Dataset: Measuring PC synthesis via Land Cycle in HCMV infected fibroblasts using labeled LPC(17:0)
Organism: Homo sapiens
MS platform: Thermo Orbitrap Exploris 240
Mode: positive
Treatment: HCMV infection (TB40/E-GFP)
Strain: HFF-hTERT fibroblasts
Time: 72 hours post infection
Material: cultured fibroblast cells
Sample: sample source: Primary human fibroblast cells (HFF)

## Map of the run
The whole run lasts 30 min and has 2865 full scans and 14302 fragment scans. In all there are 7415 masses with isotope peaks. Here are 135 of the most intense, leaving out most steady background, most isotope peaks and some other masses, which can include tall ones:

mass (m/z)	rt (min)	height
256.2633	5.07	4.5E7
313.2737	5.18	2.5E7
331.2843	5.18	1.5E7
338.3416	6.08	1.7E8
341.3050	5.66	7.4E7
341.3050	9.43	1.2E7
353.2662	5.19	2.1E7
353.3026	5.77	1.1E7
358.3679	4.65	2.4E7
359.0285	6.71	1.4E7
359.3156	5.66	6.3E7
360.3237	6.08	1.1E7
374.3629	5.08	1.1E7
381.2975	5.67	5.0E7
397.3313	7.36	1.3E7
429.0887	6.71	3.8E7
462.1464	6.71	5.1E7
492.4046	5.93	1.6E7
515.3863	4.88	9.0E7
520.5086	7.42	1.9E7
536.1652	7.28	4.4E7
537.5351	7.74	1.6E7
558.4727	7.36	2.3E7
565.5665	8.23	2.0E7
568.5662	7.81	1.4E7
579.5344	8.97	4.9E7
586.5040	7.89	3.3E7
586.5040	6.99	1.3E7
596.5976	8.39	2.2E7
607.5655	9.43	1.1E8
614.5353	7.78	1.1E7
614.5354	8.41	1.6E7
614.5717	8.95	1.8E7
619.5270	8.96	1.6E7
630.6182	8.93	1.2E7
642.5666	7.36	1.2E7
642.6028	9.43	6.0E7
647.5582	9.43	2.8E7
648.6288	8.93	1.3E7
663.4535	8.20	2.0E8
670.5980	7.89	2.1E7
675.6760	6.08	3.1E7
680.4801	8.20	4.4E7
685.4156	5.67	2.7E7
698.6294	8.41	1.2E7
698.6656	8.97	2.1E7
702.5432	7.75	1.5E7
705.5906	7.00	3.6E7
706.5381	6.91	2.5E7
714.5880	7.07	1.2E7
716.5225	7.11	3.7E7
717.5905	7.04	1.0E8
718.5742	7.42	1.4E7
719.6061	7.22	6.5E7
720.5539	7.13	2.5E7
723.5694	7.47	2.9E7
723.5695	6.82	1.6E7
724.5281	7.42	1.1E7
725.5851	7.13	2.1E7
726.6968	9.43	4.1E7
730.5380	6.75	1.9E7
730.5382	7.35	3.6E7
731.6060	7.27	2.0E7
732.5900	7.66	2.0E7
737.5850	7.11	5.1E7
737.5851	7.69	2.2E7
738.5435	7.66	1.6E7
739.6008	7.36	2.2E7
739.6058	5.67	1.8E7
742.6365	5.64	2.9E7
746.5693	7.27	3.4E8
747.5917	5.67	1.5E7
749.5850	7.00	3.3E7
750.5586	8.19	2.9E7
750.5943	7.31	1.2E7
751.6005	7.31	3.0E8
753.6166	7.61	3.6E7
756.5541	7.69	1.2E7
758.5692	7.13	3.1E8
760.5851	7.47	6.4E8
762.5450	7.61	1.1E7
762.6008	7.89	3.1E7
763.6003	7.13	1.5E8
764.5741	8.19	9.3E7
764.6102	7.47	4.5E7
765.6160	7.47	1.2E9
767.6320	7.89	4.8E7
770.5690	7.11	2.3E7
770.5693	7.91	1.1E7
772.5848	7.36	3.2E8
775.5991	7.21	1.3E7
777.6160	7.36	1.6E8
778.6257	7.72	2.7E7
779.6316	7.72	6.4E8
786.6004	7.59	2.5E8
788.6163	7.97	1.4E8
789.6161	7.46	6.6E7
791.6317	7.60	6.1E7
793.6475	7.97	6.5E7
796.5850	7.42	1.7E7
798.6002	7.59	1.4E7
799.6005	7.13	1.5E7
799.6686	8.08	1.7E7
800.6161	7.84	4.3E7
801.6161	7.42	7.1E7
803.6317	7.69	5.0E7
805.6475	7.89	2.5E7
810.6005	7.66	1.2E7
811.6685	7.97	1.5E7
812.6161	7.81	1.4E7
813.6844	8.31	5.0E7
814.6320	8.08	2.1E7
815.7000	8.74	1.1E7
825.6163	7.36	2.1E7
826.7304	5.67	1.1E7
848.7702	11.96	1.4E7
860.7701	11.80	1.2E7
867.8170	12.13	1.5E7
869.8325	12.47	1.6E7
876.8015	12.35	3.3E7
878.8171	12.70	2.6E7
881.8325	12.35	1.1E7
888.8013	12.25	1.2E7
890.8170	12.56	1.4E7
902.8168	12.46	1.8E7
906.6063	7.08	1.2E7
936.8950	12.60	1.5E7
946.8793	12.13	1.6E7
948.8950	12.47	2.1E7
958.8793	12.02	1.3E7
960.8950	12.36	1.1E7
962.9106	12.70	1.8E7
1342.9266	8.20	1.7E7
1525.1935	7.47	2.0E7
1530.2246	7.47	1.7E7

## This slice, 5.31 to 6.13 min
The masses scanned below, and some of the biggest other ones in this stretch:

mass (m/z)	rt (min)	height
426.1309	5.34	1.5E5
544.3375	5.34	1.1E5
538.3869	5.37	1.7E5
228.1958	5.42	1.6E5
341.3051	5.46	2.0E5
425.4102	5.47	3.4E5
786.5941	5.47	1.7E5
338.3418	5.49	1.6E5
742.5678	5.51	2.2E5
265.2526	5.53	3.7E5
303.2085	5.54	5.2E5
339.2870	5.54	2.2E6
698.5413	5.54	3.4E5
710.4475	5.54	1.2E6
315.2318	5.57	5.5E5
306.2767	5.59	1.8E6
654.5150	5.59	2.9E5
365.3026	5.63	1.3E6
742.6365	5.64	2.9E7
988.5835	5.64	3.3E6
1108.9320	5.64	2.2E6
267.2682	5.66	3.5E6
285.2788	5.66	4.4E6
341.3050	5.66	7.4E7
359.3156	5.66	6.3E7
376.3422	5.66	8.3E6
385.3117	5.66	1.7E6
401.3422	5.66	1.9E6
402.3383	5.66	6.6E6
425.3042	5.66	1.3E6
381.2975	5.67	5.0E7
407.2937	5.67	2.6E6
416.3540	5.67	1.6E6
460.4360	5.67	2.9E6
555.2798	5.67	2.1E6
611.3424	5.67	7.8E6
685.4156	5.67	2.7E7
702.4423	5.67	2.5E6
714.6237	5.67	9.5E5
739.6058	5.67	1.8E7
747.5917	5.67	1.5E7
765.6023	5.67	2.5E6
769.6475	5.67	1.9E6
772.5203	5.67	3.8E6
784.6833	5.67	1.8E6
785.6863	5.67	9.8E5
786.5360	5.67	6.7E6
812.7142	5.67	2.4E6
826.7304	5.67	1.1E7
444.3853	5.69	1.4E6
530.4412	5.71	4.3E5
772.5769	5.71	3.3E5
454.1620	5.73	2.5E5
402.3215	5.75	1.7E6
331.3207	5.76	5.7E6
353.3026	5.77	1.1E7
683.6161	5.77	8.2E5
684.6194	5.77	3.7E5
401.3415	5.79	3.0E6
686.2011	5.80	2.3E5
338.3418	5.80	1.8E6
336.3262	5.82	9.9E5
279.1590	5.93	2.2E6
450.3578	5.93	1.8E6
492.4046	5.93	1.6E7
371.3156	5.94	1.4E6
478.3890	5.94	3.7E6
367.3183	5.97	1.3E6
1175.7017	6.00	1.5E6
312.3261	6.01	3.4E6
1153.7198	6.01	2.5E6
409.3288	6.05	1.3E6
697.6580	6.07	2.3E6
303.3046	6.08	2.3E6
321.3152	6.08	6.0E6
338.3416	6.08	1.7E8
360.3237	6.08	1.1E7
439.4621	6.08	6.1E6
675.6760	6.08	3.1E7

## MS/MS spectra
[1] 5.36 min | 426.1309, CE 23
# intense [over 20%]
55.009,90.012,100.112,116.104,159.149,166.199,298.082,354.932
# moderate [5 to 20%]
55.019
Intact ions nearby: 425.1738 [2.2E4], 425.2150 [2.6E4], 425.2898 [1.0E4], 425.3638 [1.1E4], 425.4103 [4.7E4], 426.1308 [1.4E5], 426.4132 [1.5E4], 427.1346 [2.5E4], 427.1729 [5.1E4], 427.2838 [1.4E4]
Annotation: No formula scored well. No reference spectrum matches.

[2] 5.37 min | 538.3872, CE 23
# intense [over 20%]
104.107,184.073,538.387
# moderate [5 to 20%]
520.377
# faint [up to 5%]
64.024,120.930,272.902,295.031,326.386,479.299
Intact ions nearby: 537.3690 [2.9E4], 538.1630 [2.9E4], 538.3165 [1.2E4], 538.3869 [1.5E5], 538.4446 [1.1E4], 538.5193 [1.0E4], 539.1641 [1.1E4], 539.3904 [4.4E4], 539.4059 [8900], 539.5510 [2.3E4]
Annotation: Fragments are those of a lysophosphatidylcholine. Mass fits LPC 19:0, C27H56NO7P, as [M+H]+.
Annotated peaks: 104.107: C5H14NO+; 184.073: C5H15NO4P+; 520.377: C27H55NO6P+ loss of H2O; 538.387: C27H57NO7P+ precursor

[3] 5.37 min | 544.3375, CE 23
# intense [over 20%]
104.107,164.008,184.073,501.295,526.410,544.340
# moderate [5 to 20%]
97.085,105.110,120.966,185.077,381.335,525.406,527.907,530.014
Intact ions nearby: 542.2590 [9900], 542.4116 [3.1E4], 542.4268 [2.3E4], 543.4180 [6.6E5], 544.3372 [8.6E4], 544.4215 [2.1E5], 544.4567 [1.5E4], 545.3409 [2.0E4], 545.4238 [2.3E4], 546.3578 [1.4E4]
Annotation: Ion formula probably C26H52NNaO7P+. Likely class: Glycerophospholipids. The spectrum may be mixed.
Annotated peaks: 104.107: C5H14NO+; 164.008: C2H8NNaO4P+; 381.335: C24H45O3+; 501.295: C24H47NaO7P+ loss of C2H5N; 544.340: C26H52NNaO7P+ precursor

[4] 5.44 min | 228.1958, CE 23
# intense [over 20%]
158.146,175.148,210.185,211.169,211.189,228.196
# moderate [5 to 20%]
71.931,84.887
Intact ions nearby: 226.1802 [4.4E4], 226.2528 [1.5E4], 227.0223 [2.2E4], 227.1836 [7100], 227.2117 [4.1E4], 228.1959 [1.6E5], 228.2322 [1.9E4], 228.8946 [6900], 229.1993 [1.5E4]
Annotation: The ion is C13H26NO2+.
Annotated peaks: 175.148: C13H19+ loss of 2 H2O + NH3; 210.185: C13H24NO+ loss of H2O; 211.169: C13H23O2+ loss of NH3; 228.196: C13H26NO2+ precursor

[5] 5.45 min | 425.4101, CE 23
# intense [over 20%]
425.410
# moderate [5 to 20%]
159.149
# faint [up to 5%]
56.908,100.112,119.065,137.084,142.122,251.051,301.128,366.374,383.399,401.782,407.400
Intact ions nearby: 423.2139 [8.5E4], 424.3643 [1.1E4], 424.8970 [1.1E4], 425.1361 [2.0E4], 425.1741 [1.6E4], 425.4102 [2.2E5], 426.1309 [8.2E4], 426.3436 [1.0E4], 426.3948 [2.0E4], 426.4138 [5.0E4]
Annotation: Ion formula probably C26H53N2O2+.
Annotated peaks: 100.112: C6H14N+; 142.122: C8H16NO+; 159.149: C8H19N2O+; 366.374: C24H48NO+ loss of C2H5NO; 383.399: C24H51N2O+ loss of C2H2O; 407.400: C26H51N2O+ loss of H2O; 425.410: C26H53N2O2+ precursor

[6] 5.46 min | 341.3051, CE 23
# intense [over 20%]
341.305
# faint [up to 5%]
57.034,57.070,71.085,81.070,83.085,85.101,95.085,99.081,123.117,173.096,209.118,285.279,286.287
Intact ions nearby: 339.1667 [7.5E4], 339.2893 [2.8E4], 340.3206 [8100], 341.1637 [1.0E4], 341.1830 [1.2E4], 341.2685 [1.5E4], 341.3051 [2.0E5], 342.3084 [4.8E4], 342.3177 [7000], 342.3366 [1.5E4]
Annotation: The ion is C21H41O3+.
Annotated peaks: 57.034: C3H5O+; 57.070: C4H9+; 71.085: C5H11+; 81.070: C6H9+; 83.085: C6H11+; 85.101: C6H13+; 95.085: C7H11+; 99.081: C6H11O+; 123.117: C9H15+; 285.279: C18H37O2+ loss of C3H4O; 341.305: C21H41O3+ precursor

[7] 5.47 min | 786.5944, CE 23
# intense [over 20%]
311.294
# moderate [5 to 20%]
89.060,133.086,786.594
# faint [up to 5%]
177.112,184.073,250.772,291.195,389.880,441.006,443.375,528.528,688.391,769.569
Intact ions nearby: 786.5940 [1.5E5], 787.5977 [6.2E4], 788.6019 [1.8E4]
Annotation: [M+NH4]+ of C40H80O13; a weak lead is CCCCCCCCCCCCCCCCCC(=O)OCCOCCOCCOCCOCCOCCOCCOCCOCCOCCOCCO or something close to it.
Annotated peaks: 89.060: C4H9O2+; 133.086: C6H13O3+; 177.112: C8H17O4+; 311.294: C20H39O2+; 786.594: C40H84NO13+ precursor

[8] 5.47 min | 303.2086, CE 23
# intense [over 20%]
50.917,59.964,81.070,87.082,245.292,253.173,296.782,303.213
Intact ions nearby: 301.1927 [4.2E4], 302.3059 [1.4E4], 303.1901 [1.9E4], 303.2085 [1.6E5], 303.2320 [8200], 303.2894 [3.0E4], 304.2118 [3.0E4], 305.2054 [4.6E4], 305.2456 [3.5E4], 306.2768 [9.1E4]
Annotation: The ion is C18H32KO+. Another ion of the same compound would help confirm this.

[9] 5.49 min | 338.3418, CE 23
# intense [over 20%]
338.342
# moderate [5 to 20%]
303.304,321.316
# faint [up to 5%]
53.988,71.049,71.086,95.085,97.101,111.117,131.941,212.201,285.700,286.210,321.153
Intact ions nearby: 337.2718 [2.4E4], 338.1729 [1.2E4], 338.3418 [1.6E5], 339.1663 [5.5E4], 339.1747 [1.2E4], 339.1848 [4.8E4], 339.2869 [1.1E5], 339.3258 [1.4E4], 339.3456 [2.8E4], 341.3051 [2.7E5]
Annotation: The ion is C22H44NO+.
Annotated peaks: 71.049: C4H7O+; 71.086: C5H11+; 95.085: C7H11+; 97.101: C7H13+; 111.117: C8H15+; 212.201: C13H26NO+; 303.304: C22H39+ loss of H2O + NH3; 321.316: C22H41O+ loss of NH3; 338.342: C22H44NO+ precursor

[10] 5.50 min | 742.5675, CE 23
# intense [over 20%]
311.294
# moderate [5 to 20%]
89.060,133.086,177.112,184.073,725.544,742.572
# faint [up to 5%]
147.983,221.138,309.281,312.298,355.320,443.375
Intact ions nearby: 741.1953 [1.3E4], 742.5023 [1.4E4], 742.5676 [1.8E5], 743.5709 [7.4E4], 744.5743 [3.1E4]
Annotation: [M+NH4]+ of C38H76O12; a weak lead is CCCCCCCCCCCCCCCCCC(=O)OCCOCCOCCOCCOCCOCCOCCOCCOCCOCCO or something close to it. Likely class: Fatty Acyls.
Annotated peaks: 89.060: C4H9O2+; 133.086: C6H13O3+; 177.112: C8H17O4+; 311.294: C20H39O2+; 355.320: C22H43O3+; 742.572: C38H80NO12+ precursor

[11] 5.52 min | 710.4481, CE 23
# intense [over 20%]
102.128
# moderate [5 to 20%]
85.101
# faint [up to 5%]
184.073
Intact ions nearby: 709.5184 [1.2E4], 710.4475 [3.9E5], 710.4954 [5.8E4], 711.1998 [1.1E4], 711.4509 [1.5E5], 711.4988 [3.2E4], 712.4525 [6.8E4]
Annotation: Ranked ion formulas (unconfirmed): C38H64NO11+, score 0.71. Under C38H64NO11+: fragment formulas: 102.128 C6H16N+, 85.101 C6H13+. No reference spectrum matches.

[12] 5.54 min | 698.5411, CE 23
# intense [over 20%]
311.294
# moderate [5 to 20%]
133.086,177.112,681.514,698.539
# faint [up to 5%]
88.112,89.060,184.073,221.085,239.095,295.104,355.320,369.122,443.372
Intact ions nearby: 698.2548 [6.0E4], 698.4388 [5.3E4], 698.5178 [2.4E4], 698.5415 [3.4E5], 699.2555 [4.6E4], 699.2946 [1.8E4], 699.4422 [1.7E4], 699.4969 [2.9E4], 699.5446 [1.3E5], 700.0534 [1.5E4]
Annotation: [M+NH4]+ of C36H72O11; a weak lead is CCCCCCCCCCCCCCCCCC(=O)OCCOCCOCCOCCOCCOCCOCCOCCOCCO or something close to it. Likely class: Fatty Acyls.
Annotated peaks: 89.060: C4H9O2+; 133.086: C6H13O3+; 177.112: C8H17O4+; 311.294: C20H39O2+; 681.514: C36H73O11+ loss of NH3; 698.539: C36H76NO11+ precursor

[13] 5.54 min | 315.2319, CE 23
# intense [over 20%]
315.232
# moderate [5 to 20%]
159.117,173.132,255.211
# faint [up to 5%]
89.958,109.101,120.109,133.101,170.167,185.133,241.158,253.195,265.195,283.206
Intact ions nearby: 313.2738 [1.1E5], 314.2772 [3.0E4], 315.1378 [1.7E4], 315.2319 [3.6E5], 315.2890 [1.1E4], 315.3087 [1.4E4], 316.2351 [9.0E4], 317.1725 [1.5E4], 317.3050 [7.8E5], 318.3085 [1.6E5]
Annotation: The ion is C21H31O2+. Likely class: Prenol lipids.
Annotated peaks: 109.101: C8H13+; 133.101: C10H13+; 159.117: C12H15+; 173.132: C13H17+; 185.133: C14H17+; 241.158: C17H21O+ loss of C4H10O; 253.195: C19H25+ loss of C2H6O2; 255.211: C19H27+ loss of C2H4O2; 265.195: C20H25+; 283.206: C20H27O+ loss of CH4O; 315.232: C21H31O2+ precursor

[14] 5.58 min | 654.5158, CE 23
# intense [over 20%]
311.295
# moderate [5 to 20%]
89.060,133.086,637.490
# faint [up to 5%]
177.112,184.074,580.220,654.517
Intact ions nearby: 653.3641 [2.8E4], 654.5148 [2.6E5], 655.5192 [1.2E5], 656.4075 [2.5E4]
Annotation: Likely CCCCCCCCCCCCCCCCCC(=O)OCCOCCOCCOCCOCCOCCOCCOCCO or a close isomer (C34H68O10, [M+NH4]+). Likely class: Fatty Acyls.
Annotated peaks: 311.295: C20H39O2+; 637.490: C34H69O10+ loss of NH3; 654.517: C34H72NO10+ precursor

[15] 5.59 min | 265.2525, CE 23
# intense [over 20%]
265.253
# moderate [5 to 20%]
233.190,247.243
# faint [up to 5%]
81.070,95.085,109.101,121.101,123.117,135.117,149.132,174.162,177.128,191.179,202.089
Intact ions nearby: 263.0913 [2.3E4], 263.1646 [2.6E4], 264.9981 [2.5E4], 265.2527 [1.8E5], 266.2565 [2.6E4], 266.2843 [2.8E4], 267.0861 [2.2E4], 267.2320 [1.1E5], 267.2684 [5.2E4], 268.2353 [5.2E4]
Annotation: The ion is C18H33O+.
Annotated peaks: 81.070: C6H9+; 95.085: C7H11+; 109.101: C8H13+; 121.101: C9H13+; 123.117: C9H15+; 135.117: C10H15+; 149.132: C11H17+; 191.179: C14H23+ loss of C4H10O; 247.243: C18H31+ loss of H2O; 265.253: C18H33O+ precursor

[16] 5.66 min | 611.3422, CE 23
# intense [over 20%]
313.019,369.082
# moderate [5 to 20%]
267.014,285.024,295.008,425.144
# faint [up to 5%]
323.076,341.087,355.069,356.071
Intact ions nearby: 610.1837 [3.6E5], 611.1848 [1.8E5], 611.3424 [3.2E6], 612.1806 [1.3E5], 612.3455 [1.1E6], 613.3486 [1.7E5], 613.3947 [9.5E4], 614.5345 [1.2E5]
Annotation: The ion is best explained as C32H51O11+.
Annotated peaks: 267.014: C11H7O8+; 285.024: C11H9O9+; 295.008: C12H7O9+; 313.019: C12H9O10+; 369.082: C16H17O10+; 425.144: C20H25O10+

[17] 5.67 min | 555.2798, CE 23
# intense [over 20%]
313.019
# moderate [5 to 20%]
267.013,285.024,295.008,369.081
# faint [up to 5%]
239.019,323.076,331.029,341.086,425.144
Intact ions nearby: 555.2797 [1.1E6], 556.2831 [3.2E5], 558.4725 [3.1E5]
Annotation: Ion formula probably C28H43O11+.
Annotated peaks: 267.013: C11H7O8+; 285.024: C11H9O9+; 295.008: C12H7O9+; 313.019: C12H9O10+; 369.081: C16H17O10+

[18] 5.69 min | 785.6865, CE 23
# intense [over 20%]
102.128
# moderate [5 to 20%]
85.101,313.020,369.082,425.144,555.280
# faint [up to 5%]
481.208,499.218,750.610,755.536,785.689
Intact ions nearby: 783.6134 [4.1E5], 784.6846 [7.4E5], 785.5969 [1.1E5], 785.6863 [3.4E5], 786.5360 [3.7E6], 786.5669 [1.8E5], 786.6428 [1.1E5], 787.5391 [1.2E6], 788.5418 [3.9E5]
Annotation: No formula scored well. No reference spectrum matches.

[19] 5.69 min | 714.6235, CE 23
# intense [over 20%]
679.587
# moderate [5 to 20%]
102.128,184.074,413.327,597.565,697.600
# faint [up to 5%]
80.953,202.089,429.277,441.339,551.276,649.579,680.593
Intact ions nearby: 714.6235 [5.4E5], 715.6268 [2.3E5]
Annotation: C42H84NO7+; most likely C42H80O7 as [M+NH4]+. No structure assigned.
Annotated peaks: 413.327: C24H45O5+; 679.587: C42H79O6+ loss of H2O + NH3

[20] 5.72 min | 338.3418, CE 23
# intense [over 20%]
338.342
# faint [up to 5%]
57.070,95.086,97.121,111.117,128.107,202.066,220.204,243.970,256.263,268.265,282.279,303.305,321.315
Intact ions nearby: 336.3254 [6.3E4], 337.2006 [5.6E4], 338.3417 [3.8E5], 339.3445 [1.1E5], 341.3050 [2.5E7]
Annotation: C22H44NO+; most likely C22H43NO as [M+H]+. No structure assigned.
Annotated peaks: 57.070: C4H9+; 95.086: C7H11+; 111.117: C8H15+; 128.107: C7H14NO+; 256.263: C16H34NO+ loss of C6H10; 282.279: C18H36NO+ loss of C4H8; 303.305: C22H39+ loss of H2O + NH3; 321.315: C22H41O+ loss of NH3; 338.342: C22H44NO+ precursor

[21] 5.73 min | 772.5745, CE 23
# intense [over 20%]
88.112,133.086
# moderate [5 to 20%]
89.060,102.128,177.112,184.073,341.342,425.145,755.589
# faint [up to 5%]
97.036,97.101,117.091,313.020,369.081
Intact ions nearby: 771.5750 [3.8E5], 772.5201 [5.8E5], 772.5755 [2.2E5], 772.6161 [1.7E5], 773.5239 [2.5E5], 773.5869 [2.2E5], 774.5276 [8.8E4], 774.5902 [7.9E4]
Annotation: No formula scored well. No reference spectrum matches. The spectrum may be mixed.

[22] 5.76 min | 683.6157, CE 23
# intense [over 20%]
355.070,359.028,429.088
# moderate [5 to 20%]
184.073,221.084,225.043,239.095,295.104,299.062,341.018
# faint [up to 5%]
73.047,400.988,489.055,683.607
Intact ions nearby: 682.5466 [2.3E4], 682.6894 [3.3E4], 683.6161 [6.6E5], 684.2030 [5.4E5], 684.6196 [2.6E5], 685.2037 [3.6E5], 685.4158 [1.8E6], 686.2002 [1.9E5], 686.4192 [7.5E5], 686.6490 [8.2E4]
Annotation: Reads as siloxane background ion.

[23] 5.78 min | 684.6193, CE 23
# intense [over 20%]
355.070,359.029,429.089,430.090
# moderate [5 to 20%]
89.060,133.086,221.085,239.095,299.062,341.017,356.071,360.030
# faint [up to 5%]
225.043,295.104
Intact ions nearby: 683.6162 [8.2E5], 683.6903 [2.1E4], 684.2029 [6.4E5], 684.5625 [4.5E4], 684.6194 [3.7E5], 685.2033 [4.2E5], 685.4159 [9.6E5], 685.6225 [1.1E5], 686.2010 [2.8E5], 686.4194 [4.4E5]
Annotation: Reads as siloxane background ion. The spectrum may be mixed.

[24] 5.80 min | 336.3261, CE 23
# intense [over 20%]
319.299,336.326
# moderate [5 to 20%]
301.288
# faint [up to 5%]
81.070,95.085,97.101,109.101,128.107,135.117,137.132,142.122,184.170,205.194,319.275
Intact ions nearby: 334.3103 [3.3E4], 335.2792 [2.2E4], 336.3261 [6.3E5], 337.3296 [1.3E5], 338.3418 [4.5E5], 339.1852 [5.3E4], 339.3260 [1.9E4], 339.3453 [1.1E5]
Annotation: The ion is C22H42NO+.
Annotated peaks: 81.070: C6H9+; 95.085: C7H11+; 97.101: C7H13+; 109.101: C8H13+; 128.107: C7H14NO+; 135.117: C10H15+; 137.132: C10H17+; 142.122: C8H16NO+; 184.170: C11H22NO+; 301.288: C22H37+ loss of H2O + NH3; 319.299: C22H39O+ loss of NH3; 336.326: C22H42NO+ precursor

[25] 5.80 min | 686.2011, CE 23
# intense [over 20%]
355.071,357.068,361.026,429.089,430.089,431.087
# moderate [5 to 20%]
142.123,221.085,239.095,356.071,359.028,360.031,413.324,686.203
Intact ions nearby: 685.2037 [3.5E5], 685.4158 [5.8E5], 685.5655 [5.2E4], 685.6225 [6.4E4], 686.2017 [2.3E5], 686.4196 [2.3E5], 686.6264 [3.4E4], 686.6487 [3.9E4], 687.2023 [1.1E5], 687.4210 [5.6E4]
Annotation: No formula scored well. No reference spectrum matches. The spectrum may be mixed.

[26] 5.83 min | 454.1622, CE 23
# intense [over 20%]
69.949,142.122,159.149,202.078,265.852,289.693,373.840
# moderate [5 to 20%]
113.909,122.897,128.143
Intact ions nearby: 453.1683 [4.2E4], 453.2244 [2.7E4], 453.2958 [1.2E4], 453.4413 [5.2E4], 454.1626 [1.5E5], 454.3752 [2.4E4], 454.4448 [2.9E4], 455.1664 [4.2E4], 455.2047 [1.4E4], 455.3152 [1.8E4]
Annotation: No formula scored well. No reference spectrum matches.

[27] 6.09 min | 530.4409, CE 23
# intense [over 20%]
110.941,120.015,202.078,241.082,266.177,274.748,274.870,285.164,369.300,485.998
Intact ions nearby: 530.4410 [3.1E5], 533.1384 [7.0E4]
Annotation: Ion formula probably C30H60NO6+. This scan alone may not settle the call.

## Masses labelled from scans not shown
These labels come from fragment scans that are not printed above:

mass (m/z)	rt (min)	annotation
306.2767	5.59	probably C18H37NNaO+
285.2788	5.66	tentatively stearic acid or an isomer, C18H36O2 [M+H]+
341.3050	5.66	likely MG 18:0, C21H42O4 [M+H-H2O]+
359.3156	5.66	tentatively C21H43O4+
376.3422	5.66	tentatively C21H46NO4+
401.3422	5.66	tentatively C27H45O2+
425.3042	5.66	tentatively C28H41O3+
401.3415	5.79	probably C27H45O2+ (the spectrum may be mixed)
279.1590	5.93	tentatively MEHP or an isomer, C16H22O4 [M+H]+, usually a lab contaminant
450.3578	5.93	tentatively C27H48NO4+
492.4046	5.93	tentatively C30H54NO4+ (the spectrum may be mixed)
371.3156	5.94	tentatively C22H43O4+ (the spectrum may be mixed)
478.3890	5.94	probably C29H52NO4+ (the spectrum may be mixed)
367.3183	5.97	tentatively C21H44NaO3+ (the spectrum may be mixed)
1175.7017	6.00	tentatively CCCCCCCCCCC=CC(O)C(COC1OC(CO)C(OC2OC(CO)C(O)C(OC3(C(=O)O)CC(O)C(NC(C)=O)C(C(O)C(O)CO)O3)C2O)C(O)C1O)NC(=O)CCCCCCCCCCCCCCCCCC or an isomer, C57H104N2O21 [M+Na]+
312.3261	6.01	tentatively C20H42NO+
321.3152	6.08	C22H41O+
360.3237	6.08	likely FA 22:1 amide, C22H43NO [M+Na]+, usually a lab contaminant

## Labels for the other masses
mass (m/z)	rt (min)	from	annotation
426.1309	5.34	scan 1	unknown
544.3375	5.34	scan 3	tentatively C26H52NNaO7P+ (the spectrum may be mixed)
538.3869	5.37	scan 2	LPC 19:0, C27H56NO7P [M+H]+
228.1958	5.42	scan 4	C13H26NO2+
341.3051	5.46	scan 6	C21H41O3+
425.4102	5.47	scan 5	tentatively C26H53N2O2+
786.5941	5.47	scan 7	tentatively CCCCCCCCCCCCCCCCCC(=O)OCCOCCOCCOCCOCCOCCOCCOCCOCCOCCOCCO or an isomer, C40H80O13 [M+NH4]+, usually a lab contaminant
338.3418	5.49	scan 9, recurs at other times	C22H44NO+ (perhaps background, or a peak's tail)
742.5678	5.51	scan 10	tentatively CCCCCCCCCCCCCCCCCC(=O)OCCOCCOCCOCCOCCOCCOCCOCCOCCOCCO or an isomer, C38H76O12 [M+NH4]+, usually a lab contaminant
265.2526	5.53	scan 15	C18H33O+
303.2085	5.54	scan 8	probably C18H32KO+
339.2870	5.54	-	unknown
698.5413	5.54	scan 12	tentatively CCCCCCCCCCCCCCCCCC(=O)OCCOCCOCCOCCOCCOCCOCCOCCOCCO or an isomer, C36H72O11 [M+NH4]+, usually a lab contaminant
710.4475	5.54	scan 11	unknown
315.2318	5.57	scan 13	C21H31O2+
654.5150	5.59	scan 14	likely CCCCCCCCCCCCCCCCCC(=O)OCCOCCOCCOCCOCCOCCOCCOCCO or an isomer, C34H68O10 [M+NH4]+, usually a lab contaminant
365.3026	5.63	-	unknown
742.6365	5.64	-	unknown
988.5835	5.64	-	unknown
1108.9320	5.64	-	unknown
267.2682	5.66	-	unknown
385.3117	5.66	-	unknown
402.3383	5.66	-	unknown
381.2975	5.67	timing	probably [M+Na]+ of the molecule that gives 359.3156 (tentatively C21H42O4)
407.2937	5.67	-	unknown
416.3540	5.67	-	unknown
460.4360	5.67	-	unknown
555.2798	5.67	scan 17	tentatively C28H43O11+
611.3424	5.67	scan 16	C32H51O11+
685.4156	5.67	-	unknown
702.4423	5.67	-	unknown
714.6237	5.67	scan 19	probably C42H80O7 [M+NH4]+
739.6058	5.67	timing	probably [2M+Na]+ of the molecule that gives 341.3050 (likely MG 18:0)
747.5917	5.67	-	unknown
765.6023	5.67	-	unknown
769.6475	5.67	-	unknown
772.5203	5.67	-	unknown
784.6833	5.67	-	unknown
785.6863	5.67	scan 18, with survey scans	probably an isotope peak of 784.6833
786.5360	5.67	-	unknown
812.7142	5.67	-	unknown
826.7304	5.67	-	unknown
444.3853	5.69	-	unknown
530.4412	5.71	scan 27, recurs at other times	tentatively C30H60NO6+ (perhaps background, or a peak's tail)
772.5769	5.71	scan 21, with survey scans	probably an isotope peak of 771.5746
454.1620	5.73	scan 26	unknown
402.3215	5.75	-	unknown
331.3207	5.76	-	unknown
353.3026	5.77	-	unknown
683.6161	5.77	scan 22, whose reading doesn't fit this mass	unknown
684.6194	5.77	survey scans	probably an isotope peak of 683.6161
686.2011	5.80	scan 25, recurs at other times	unknown (perhaps background, or a peak's tail)
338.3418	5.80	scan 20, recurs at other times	probably C22H43NO [M+H]+ (perhaps background, or a peak's tail)
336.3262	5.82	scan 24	C22H42NO+
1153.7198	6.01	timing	probably [M+H]+ of the molecule that gives 1175.7017 (C57H104N2O21)
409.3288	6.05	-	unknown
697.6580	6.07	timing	probably [2M+Na]+ of the molecule that gives 360.3237 (likely FA 22:1 amide), usually a lab contaminant
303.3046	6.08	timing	probably [M+H-H2O]+ of the molecule that gives 321.3152 (C22H40O)
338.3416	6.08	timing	probably [M+H]+ of the molecule that gives 360.3237 (likely FA 22:1 amide), usually a lab contaminant
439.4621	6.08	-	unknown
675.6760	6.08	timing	probably [2M+H]+ of the molecule that gives 360.3237 (likely FA 22:1 amide), usually a lab contaminant

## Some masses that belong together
- At 5.66 min, 2 masses probably come from one molecule, likely MG 18:0 (C21H42O4): 341.3050 [M+H-H2O]+ and 739.6058 [2M+Na]+.
- At 5.66 min, 2 masses probably come from one molecule, C21H42O4: 359.3156 [M+H]+ and 381.2975 [M+Na]+.
- At 6.00 min, 2 masses probably come from one molecule, tentatively CCCCCCCCCCC=CC(O)C(COC1OC(CO)C(OC2OC(CO)C(O)C(OC3(C(=O)O)CC(O)C(NC(C)=O)C(C(O)C(O)CO)O3)C2O)C(O)C1O)NC(=O)CCCCCCCCCCCCCCCCCC or an isomer (C57H104N2O21): 1175.7017 [M+Na]+ and 1153.7198 [M+H]+.
- At 6.08 min, 4 masses probably come from one molecule, likely FA 22:1 amide (C22H43NO), usually a lab contaminant: 360.3237 [M+Na]+, 338.3416 [M+H]+, 675.6760 [2M+H]+ and 697.6580 [2M+Na]+.
- At 6.08 min, 2 masses probably come from one molecule, C22H40O: 321.3152 [M+H]+ and 303.3046 [M+H-H2O]+.